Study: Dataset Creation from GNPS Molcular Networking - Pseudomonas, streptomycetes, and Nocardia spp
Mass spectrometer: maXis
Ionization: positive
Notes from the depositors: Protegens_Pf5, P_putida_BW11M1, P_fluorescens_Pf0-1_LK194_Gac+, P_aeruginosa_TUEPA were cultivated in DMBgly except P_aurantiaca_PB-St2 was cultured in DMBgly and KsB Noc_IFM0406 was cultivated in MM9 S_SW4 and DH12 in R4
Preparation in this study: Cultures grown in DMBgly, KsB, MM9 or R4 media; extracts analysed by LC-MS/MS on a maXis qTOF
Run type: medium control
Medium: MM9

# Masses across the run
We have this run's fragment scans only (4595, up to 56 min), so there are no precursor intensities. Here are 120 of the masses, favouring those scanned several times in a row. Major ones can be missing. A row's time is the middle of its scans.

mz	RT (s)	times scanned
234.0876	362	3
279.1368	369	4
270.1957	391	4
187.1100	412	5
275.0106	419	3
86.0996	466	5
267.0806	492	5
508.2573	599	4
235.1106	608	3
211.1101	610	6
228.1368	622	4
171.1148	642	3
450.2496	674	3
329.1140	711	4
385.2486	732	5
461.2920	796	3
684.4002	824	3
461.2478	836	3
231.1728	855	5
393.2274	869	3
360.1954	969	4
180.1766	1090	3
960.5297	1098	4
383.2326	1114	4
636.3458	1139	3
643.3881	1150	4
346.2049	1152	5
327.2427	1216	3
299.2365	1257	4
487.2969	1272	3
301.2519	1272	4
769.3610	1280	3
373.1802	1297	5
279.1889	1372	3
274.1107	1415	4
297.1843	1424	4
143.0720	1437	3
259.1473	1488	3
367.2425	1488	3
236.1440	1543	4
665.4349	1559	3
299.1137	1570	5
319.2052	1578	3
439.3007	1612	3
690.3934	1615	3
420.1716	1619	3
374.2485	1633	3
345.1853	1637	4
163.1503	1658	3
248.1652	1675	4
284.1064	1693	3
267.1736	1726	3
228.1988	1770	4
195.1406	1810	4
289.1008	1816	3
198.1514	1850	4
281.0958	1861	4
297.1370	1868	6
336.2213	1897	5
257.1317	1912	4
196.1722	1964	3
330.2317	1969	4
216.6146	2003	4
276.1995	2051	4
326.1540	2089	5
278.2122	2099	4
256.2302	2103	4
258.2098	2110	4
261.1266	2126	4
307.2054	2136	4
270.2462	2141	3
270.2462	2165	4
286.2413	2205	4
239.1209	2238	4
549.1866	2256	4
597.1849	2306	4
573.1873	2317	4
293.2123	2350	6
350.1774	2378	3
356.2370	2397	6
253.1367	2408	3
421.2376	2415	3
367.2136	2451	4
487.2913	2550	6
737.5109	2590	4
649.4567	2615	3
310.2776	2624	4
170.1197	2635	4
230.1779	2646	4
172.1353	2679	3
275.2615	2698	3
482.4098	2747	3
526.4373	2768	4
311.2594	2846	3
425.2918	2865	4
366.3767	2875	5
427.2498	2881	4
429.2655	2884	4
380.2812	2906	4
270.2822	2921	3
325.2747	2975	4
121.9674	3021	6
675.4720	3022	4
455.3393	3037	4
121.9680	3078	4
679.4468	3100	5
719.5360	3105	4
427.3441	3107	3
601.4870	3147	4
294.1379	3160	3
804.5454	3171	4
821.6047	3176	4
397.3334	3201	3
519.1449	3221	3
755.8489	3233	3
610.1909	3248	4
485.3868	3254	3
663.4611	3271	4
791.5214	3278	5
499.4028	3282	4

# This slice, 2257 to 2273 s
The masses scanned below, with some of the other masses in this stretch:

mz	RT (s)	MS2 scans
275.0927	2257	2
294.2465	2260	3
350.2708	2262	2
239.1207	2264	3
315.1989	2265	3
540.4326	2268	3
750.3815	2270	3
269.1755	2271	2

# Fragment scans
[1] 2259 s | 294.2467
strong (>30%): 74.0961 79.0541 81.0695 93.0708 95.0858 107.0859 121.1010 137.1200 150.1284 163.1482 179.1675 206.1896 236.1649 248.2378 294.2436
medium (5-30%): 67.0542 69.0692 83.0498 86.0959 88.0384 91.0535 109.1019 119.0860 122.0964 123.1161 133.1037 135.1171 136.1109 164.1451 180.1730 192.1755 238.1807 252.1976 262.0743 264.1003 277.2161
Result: C18H32NO2+; most likely C18H31NO2 as [M+H]+. No structure assigned. Class: Carboxylic acids and derivatives.
Fragment ions: 67.0542: C5H7+; 69.0692: C5H9+; 74.0961: C4H12N+; 79.0541: C6H7+; 81.0695: C6H9+; 83.0498: C5H7O+; 86.0959: C5H12N+; 91.0535: C7H7+; 93.0708: C7H9+; 95.0858: C7H11+; 107.0859: C8H11+; 109.1019: C8H13+; 119.0860: C9H11+; 121.1010: C9H13+; 122.0964: C8H12N+; 123.1161: C9H15+; 135.1171: C10H15+; 150.1284: C10H16N+; 163.1482: C12H19+; 192.1755: C13H22N+; 206.1896: C14H24N+ (C4H8O2 lost); 236.1649: C14H22NO2+ (C4H10 lost); 238.1807: C14H24NO2+ (C4H8 lost); 248.2378: C17H30N+ (CH2O2 lost); 277.2161: C18H29O2+ (NH3 lost); 294.2436: precursor

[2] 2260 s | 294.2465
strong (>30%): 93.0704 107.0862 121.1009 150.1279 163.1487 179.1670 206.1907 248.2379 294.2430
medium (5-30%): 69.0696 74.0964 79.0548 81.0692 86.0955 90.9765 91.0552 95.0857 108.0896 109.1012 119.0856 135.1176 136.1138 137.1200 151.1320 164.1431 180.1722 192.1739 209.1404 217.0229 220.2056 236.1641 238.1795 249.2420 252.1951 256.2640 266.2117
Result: C18H32NO2+; most likely C18H31NO2 as [M+H]+. No structure assigned. Class: Carboxylic acids and derivatives.
Fragment ions: 69.0696: C5H9+; 74.0964: C4H12N+; 79.0548: C6H7+; 81.0692: C6H9+; 91.0552: C7H7+; 93.0704: C7H9+; 95.0857: C7H11+; 107.0862: C8H11+; 109.1012: C8H13+; 119.0856: C9H11+; 121.1009: C9H13+; 135.1176: C10H15+; 150.1279: C10H16N+; 163.1487: C12H19+; 164.1431: C11H18N+; 192.1739: C13H22N+; 206.1907: C14H24N+ (C4H8O2 lost); 220.2056: C15H26N+ (C3H6O2 lost); 236.1641: C14H22NO2+ (C4H10 lost); 238.1795: C14H24NO2+ (C4H8 lost); 248.2379: C17H30N+ (CH2O2 lost); 252.1951: C15H26NO2+ (C3H6 lost); 266.2117: C16H28NO2+ (C2H4 lost); 294.2430: precursor

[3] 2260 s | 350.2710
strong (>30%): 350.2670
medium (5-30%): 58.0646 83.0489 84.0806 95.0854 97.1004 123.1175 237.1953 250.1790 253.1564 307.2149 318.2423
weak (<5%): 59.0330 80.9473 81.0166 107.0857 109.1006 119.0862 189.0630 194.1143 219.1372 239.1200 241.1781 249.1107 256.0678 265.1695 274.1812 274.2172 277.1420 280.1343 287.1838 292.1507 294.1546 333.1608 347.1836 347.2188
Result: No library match. Tentative formulas, best first: C21H36NO3+, score 0.20. Mass differences fit CH4O to 318.2423. Fragments with one fitting formula: 123.1175 C9H15+, 119.0862 C9H11+, 107.0857 C8H11+, 95.0854 C7H11+, 84.0806 C5H10N+, 58.0646 C3H8N+. Often a marker: 84.0806 (lysine or pipecolate immonium); isomers are possible.

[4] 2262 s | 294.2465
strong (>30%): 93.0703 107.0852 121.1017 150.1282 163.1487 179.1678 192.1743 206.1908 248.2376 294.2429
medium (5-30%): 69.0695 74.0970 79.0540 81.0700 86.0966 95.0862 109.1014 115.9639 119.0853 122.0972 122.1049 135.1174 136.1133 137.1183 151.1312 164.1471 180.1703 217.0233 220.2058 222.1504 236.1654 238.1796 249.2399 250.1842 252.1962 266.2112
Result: C18H32NO2+; most likely C18H31NO2 as [M+H]+. No structure assigned. Class: Carboxylic acids and derivatives.
Fragment ions: 69.0695: C5H9+; 74.0970: C4H12N+; 79.0540: C6H7+; 81.0700: C6H9+; 86.0966: C5H12N+; 93.0703: C7H9+; 95.0862: C7H11+; 107.0852: C8H11+; 109.1014: C8H13+; 119.0853: C9H11+; 121.1017: C9H13+; 122.0972: C8H12N+; 135.1174: C10H15+; 150.1282: C10H16N+; 163.1487: C12H19+; 192.1743: C13H22N+; 206.1908: C14H24N+ (C4H8O2 lost); 220.2058: C15H26N+ (C3H6O2 lost); 236.1654: C14H22NO2+ (C4H10 lost); 238.1796: C14H24NO2+ (C4H8 lost); 248.2376: C17H30N+ (CH2O2 lost); 252.1962: C15H26NO2+ (C3H6 lost); 266.2112: C16H28NO2+ (C2H4 lost); 294.2429: precursor

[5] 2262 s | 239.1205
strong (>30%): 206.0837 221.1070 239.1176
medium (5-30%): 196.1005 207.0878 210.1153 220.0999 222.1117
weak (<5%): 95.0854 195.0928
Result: The ion is C15H15N2O+.
Fragment ions: 95.0854: C7H11+; 195.0928: C13H11N2+ (C2H4O lost); 206.0837: C14H10N2+•; 221.1070: C15H13N2+ (H2O lost); 239.1176: precursor

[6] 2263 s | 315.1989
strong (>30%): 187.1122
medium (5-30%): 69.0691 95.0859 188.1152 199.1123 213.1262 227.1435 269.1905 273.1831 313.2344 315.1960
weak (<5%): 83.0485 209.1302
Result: Likely CC(C)c1ccc2c(c1)C(=O)CC1C(C)(C(=O)O)CCCC21C or a close isomer (C20H26O3, [M+H]+). Class: Prenol lipids.
Possible structures for C20H26O3 [M+H]+ (probability): 0.43 CC(C)c1ccc2c(c1)C(=O)CC1C(C)(C(=O)O)CCCC21C; 0.15 CC(C)c1ccc2c(c1)C(=O)CC1C(C)(OC=O)CCCC21C; 0.42 not listed
Fragment ions: 69.0691: C5H9+; 83.0485: C5H7O+; 95.0859: C7H11+; 187.1122: C13H15O+; 199.1123: C14H15O+; 227.1435: C16H19O+ (C4H8O2 lost); 269.1905: C19H25O+ (CH2O2 lost); 315.1960: precursor

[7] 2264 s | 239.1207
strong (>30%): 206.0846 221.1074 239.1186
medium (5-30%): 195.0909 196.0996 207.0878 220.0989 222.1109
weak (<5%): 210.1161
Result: C15H15N2O+; most likely C15H14N2O as [M+H]+. No structure assigned.
Fragment ions: 195.0909: C13H11N2+ (C2H4O lost); 206.0846: C14H10N2+•; 221.1074: C15H13N2+ (H2O lost); 239.1186: precursor

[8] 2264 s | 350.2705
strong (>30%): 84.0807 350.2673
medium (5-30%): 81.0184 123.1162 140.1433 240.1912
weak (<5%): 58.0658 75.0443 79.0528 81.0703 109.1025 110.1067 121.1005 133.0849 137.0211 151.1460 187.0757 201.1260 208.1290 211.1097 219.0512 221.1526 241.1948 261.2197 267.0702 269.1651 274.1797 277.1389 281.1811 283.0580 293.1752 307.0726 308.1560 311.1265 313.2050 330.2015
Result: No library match. Formula: undetermined. Fragments with one fitting formula: 140.1433 C9H18N+, 84.0807 C5H10N+, 81.0703 C6H9+, 75.0443 C3H7O2+, 58.0658 C3H8N+. Often a marker: 84.0807 (lysine or pipecolate immonium); isomers are possible.

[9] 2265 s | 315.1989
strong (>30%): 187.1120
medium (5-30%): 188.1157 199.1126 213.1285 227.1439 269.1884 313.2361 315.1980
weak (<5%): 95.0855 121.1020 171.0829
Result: Tentatively CC(C)c1ccc2c(c1)C(=O)CC1C(C)(C(=O)O)CCCC21C (C20H26O3, [M+H]+). Class: Prenol lipids.
Possible structures for C20H26O3 [M+H]+ (probability): 0.64 CC(C)c1ccc2c(c1)C(=O)CC1C(C)(C(=O)O)CCCC21C; 0.06 CC(C)c1ccc2c(c1)C(=O)CC1C(C)(C)CCCC21C(=O)O; 0.05 CC(C)c1ccc2c(c1)C(=O)CC1C(C)(OC=O)CCCC21C; 0.04 CC(C)c1ccc2c(c1)CC(=O)C1C(C)(C(=O)O)CCCC21C; 0.04 CC(C)c1ccc2c(c1)C(=O)CC1(C)C(C(=O)O)CCCC21C; 0.17 not listed
Fragment ions: 95.0855: C7H11+; 121.1020: C9H13+; 187.1120: C13H15O+; 199.1126: C14H15O+; 213.1285: C15H17O+; 227.1439: C16H19O+ (C4H8O2 lost); 315.1980: precursor

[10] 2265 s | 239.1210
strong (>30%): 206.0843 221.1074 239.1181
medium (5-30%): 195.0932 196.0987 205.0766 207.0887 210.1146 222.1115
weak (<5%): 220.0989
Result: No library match. Tentative formulas, best first: C15H15N2O+, score 0.86. The first would be C15H14N2O as [M+H]+. Under C15H15N2O+: peaks explained: 221.1074 C15H13N2+, 205.0766 C14H9N2+. Mass differences fit H2O to 221.1074.

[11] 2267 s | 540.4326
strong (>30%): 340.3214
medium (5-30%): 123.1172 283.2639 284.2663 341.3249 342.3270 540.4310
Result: C31H58NO6+; most likely C31H57NO6 as [M+H]+. No structure assigned. Class: Fatty Acyls.
Possible structures for C31H57NO6 [M+H]+ (probability): 0.23 CCCCCCCCCCCCCCCC(=O)OCCN1C(C)(C)CC(OC(=O)CCC(=O)O)CC1(C)C (in silico); 0.77 not listed
Fragment ions: 123.1172: C9H15+; 283.2639: C18H35O2+; 340.3214: C21H42NO2+; 540.4310: precursor

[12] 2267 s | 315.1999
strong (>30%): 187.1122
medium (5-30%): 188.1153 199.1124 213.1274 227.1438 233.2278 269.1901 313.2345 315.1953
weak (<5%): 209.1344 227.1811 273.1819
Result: Tentatively CC(C)c1ccc2c(c1)C(=O)CC1C(C)(C(=O)O)CCCC21C (C20H26O3, [M+H]+). Class: Prenol lipids.
Possible structures for C20H26O3 [M+H]+ (probability): 0.65 CC(C)c1ccc2c(c1)C(=O)CC1C(C)(C(=O)O)CCCC21C; 0.06 CC(C)c1ccc2c(c1)C(=O)CC1C(C)(C)CCCC21C(=O)O; 0.05 CC(C)c1ccc2c(c1)C(=O)CC1C(C)(OC=O)CCCC21C; 0.04 CC(C)c1ccc2c(c1)CC(=O)C1C(C)(C(=O)O)CCCC21C; 0.04 CC(C)c1ccc2c(c1)C(=O)CC1(C)C(C(=O)O)CCCC21C; 0.16 not listed
Fragment ions: 187.1122: C13H15O+; 199.1124: C14H15O+; 213.1274: C15H17O+; 227.1438: C16H19O+ (C4H8O2 lost); 269.1901: C19H25O+ (CH2O2 lost); 315.1953: precursor

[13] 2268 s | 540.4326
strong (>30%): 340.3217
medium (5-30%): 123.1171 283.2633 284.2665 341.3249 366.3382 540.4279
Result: C31H58NO6+; most likely C31H57NO6 as [M+H]+. No structure assigned.
Possible structures for C31H57NO6 [M+H]+ (probability): 0.23 CCCCCCCCCCCCCCCC(=O)OCCN1C(C)(C)CC(OC(=O)CCC(=O)O)CC1(C)C (in silico); 0.77 not listed
Fragment ions: 123.1171: C9H15+; 283.2633: C18H35O2+; 340.3217: C21H42NO2+; 366.3382: C23H44NO2+; 540.4279: precursor

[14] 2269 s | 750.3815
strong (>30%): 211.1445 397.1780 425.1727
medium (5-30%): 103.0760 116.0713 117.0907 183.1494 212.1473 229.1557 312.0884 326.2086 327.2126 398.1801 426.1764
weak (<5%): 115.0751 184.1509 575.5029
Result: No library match. Formula: undetermined. Fragments with one fitting formula: 116.0713 C5H10NO2+, 103.0760 C5H11O2+.

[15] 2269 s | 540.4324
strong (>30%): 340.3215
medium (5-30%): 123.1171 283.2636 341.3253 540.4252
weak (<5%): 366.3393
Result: C31H58NO6+; most likely C31H57NO6 as [M+H]+. No structure assigned.
Possible structures for C31H57NO6 [M+H]+ (probability): 0.23 CCCCCCCCCCCCCCCC(=O)OCCN1C(C)(C)CC(OC(=O)CCC(=O)O)CC1(C)C (in silico); 0.77 not listed
Fragment ions: 123.1171: C9H15+; 283.2636: C18H35O2+; 340.3215: C21H42NO2+; 540.4252: precursor

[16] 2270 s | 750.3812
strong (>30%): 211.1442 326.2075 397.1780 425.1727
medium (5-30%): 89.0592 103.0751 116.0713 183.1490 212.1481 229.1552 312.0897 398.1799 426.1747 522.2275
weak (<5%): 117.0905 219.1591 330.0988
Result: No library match. Formula: undetermined. Fragments with one fitting formula: 116.0713 C5H10NO2+, 103.0751 C5H11O2+, 89.0592 C4H9O2+.

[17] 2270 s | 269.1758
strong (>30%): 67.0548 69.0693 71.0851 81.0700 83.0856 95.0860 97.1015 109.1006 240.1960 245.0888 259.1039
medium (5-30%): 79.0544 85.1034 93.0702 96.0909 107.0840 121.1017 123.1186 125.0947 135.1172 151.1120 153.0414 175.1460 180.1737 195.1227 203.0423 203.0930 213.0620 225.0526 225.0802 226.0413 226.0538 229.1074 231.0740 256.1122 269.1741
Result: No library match. Formula: undetermined. Fragments with one fitting formula: 151.1120 C10H15O+, 135.1172 C10H15+, 121.1017 C9H13+, 97.1015 C7H13+, 95.0860 C7H11+, 93.0702 C7H9+, 83.0856 C6H11+, 81.0700 C6H9+, 79.0544 C6H7+, 71.0851 C5H11+, 69.0693 C5H9+, 67.0548 C5H7+.

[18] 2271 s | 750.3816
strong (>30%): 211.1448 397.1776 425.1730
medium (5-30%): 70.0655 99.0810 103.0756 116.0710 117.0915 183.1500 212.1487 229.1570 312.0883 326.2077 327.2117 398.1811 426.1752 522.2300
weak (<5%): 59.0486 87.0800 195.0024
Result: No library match. Formula: undetermined. Fragments with one fitting formula: 117.0915 C6H13O2+, 116.0710 C5H10NO2+, 103.0756 C5H11O2+, 99.0810 C6H11O+, 70.0655 C4H8N+.

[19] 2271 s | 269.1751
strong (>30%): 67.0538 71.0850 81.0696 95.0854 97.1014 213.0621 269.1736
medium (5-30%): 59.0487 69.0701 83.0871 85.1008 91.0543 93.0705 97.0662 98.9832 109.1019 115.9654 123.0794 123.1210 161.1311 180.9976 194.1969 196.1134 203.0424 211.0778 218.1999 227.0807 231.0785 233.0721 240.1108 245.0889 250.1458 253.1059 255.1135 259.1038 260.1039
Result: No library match. Formula: undetermined. Fragments with one fitting formula: 109.1019 C8H13+, 97.1014 C7H13+, 95.0854 C7H11+, 93.0705 C7H9+, 91.0543 C7H7+, 85.1008 C6H13+, 81.0696 C6H9+, 71.0850 C5H11+, 69.0701 C5H9+, 67.0538 C5H7+, 59.0487 C3H7O+.

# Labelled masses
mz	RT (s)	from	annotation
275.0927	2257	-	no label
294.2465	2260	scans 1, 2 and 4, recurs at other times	probably C18H31NO2 [M+H]+ (perhaps background, or a peak's tail)
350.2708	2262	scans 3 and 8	no label
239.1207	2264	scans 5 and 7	probably C15H14N2O [M+H]+
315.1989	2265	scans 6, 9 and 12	likely CC(C)c1ccc2c(c1)C(=O)CC1C(C)(C(=O)O)CCCC21C or an isomer, C20H26O3 [M+H]+
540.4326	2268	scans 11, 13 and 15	probably C31H57NO6 [M+H]+
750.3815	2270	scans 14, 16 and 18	no label
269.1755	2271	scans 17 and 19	no label